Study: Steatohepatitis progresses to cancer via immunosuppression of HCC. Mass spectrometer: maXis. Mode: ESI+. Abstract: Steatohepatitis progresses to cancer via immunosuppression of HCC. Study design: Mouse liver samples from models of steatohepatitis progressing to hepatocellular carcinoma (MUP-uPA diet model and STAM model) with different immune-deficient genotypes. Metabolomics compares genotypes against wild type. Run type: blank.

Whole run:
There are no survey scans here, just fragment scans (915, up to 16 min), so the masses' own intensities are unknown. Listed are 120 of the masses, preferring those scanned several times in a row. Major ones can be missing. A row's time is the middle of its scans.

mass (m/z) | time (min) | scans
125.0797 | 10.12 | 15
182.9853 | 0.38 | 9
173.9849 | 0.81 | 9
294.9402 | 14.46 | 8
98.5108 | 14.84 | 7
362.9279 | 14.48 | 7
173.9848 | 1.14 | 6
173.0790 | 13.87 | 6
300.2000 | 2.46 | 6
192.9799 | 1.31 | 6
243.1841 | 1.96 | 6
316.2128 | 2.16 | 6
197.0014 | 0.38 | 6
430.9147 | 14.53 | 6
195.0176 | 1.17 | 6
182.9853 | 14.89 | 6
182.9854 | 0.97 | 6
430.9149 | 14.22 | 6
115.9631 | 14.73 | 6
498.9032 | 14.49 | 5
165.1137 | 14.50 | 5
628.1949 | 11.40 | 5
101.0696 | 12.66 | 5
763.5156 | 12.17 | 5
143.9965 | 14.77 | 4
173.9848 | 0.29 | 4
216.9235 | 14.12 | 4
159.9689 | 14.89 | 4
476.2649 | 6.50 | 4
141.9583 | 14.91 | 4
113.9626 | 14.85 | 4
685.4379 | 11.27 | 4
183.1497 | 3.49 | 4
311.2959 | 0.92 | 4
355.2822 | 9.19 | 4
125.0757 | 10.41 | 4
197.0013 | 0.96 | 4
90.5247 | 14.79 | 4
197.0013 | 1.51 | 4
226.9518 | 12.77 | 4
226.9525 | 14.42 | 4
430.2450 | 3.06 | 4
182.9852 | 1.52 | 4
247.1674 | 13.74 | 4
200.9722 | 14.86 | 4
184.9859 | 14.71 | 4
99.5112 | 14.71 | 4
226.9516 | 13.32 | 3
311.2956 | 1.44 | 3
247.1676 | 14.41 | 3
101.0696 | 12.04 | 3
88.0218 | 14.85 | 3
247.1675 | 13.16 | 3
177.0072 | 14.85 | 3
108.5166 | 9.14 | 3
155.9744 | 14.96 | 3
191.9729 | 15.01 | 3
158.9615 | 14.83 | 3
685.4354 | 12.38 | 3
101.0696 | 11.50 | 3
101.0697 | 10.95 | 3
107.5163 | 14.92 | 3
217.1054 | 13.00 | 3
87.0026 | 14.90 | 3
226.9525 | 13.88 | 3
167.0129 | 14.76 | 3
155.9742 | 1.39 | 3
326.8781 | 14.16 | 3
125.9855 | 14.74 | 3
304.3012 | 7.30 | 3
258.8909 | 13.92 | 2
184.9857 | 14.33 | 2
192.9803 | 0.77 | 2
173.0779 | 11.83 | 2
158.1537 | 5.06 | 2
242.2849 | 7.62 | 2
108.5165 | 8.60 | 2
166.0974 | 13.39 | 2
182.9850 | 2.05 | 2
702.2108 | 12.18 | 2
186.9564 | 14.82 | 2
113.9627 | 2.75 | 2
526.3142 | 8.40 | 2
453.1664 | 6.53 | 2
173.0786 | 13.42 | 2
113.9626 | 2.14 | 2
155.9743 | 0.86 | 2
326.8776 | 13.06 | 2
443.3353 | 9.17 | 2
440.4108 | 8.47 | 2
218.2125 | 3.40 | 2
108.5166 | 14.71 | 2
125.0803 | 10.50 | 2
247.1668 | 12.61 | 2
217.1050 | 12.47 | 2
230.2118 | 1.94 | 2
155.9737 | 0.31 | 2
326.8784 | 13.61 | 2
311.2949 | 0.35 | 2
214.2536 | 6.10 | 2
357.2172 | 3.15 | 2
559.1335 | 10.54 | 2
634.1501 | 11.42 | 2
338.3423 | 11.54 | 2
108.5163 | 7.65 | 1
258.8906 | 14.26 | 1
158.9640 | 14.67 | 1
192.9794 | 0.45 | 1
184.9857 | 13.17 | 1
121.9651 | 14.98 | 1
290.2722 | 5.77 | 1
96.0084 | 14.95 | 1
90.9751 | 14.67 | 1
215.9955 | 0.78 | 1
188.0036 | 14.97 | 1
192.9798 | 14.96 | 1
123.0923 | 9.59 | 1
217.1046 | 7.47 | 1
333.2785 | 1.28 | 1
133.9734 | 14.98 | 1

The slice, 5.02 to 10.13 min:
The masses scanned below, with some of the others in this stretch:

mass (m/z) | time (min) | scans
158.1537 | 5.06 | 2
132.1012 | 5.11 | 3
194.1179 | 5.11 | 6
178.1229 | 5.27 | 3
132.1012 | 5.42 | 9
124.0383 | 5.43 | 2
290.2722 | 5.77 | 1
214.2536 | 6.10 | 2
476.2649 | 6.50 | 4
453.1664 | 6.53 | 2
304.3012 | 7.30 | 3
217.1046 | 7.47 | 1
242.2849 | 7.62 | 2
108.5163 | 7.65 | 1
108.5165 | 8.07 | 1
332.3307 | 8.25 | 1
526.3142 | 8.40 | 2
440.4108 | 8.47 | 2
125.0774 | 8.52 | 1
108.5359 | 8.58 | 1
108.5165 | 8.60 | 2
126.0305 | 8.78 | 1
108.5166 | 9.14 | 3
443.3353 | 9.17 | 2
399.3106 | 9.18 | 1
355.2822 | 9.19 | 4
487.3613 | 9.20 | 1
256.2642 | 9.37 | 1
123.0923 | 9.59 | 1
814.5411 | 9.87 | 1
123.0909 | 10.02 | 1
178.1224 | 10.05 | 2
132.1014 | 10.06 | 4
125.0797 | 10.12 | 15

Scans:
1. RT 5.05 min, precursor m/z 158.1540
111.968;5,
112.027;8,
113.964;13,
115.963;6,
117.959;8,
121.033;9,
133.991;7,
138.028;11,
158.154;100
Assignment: Ion formula probably C9H20NO+. A better scan would help confirm this.

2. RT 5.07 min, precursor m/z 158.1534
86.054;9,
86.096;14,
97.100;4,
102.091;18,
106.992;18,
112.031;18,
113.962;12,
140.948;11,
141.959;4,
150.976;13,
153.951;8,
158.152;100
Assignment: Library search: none. No confident formula. Losses from the precursor: C4H8 to 102.091.

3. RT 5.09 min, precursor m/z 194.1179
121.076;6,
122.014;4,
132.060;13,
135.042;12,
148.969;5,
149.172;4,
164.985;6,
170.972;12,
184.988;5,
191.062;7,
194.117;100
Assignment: Ion formula probably C11H16NO2+. A better scan would help confirm this.

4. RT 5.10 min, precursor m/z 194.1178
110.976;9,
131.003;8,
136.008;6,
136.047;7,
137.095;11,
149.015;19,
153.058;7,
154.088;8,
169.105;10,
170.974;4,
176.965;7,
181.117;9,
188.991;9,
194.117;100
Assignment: Ion formula probably C11H16NO2+.

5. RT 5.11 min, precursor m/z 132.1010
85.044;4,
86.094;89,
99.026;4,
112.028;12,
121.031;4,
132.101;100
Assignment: Ion formula C6H14NO2+; adduct and structure open. A better scan would help confirm this.

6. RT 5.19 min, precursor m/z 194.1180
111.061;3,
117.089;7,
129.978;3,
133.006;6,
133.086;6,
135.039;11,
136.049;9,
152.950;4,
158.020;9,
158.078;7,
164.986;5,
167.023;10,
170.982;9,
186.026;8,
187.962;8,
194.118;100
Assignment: Ion formula probably C11H16NO2+. A better scan would help confirm this.

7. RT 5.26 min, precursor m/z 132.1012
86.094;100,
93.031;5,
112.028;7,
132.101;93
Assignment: Ion formula probably C6H14NO2+.

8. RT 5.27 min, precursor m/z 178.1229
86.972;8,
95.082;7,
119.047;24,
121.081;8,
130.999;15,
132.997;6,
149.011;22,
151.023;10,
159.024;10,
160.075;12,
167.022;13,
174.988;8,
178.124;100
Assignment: Ion formula C11H16NO+; adduct and structure open. A better scan would help confirm this.

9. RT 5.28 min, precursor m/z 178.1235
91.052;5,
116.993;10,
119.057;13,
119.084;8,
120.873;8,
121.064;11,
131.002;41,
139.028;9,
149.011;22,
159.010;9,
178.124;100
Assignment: Ion formula C11H16NO+; adduct and structure open. A better scan would help confirm this.

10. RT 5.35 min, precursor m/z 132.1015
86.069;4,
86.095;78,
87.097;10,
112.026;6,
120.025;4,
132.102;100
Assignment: C6H14NO2+; most likely C6H13NO2 as [M+H]+. No structure assigned. (p = 0.92). Likely class: Carboxylic acids and derivatives. A better scan would help confirm this.
Peak assignments:
- 86.095 C5H12N+ (CH2O2 lost)
- 132.102 precursor
Chance of each structure for C6H13NO2 [M+H]+:
- Leucine, CC(C)CC(N)C(=O)O 0.19
- Isoleucine, CCC(C)C(N)C(=O)O 0.04
- none of these 0.77

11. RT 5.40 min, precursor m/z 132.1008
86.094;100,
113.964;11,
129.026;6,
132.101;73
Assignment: Ion formula C6H14NO2+; adduct and structure open. A better scan would help confirm this.

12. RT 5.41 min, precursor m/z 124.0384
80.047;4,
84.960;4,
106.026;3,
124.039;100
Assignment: Ion formula probably C6H6NO2+. A better scan would help confirm this.

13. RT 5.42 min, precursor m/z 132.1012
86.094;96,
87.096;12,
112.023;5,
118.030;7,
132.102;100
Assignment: Ion formula C6H14NO2+; adduct and structure open.

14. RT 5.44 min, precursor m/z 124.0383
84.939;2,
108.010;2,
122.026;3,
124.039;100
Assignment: Ion formula probably C6H6NO2+. A better scan would help confirm this.

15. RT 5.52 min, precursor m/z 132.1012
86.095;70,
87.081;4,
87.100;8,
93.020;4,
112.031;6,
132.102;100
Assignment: Tentatively Leucine, CC(C)CC(N)C(=O)O or a related isomer (C6H13NO2, [M+H]+). (p = 0.60).
Peak assignments:
- 86.095 C5H12N+ (CH2O2 lost)
- 87.081 C5H11O+ (CH3NO lost)
- 132.102 precursor

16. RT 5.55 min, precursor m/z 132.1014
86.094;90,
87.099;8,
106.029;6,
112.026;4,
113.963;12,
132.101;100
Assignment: Ion formula C6H14NO2+; adduct and structure open. A better scan would help confirm this.

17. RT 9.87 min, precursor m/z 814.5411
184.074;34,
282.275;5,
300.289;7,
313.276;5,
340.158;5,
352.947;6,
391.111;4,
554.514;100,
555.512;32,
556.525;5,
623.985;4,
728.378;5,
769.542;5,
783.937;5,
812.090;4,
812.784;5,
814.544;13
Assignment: Probably PI-Cer 34:0;O4, C40H80NO13P, as [M+H]+. (p = 0.74).
Peak assignments:
- 300.289 C18H38NO2+
- 340.158 C13H26NO9+
- 554.514 C34H68NO4+
- 555.512 C38H67O2+
- 814.544 precursor

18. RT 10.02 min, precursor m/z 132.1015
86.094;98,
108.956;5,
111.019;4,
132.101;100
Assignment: Ion formula C6H14NO2+; adduct and structure open. A better scan would help confirm this.

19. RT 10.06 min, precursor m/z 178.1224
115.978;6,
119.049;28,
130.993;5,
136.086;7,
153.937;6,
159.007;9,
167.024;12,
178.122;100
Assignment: Ion formula C11H16NO+; adduct and structure open. A better scan would help confirm this.

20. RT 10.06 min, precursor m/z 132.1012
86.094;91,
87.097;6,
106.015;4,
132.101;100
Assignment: Ion formula C6H14NO2+; adduct and structure open. A better scan would help confirm this.

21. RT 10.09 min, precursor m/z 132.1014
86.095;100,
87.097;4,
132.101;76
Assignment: Likely Leucine, CC(C)CC(N)C(=O)O or a close isomer (C6H13NO2, [M+H]+). (p = 0.72). Likely class: Carboxylic acids and derivatives.
Peak assignments:
- 86.095 C5H12N+ (CH2O2 lost)
- 132.101 precursor

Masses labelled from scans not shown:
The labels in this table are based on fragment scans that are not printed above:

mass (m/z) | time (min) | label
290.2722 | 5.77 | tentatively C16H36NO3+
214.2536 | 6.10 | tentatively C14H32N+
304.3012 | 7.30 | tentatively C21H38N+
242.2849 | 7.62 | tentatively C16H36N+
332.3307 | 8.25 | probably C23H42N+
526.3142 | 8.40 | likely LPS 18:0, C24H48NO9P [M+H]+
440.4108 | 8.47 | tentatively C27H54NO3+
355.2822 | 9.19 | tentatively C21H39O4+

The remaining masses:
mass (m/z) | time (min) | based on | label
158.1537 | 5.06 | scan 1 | tentatively C9H20NO+
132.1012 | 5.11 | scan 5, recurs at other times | probably C6H14NO2+ (perhaps background, or a peak's tail)
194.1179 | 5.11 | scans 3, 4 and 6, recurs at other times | tentatively C11H16NO2+ (perhaps background, or a peak's tail)
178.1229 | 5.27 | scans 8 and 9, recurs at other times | probably C11H16NO+ (perhaps background, or a peak's tail)
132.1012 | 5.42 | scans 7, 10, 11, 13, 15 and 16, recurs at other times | tentatively Leucine or an isomer, C6H13NO2 [M+H]+ (perhaps background, or a peak's tail)
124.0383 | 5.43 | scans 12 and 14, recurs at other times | tentatively C6H6NO2+ (perhaps background, or a peak's tail)
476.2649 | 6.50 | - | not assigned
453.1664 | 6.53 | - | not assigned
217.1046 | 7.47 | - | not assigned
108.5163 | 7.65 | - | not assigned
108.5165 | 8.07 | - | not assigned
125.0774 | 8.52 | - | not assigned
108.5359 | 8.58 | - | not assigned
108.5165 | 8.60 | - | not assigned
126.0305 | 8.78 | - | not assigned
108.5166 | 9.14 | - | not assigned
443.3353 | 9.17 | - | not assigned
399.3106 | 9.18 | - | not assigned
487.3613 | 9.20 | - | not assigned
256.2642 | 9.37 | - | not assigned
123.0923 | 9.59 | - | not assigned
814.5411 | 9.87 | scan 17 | likely PI-Cer 34:0;O4, C40H80NO13P [M+H]+
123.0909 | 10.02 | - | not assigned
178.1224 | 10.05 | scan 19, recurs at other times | probably C11H16NO+ (perhaps background, or a peak's tail)
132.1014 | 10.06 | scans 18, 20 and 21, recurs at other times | likely Leucine or an isomer, C6H13NO2 [M+H]+ (perhaps background, or a peak's tail)
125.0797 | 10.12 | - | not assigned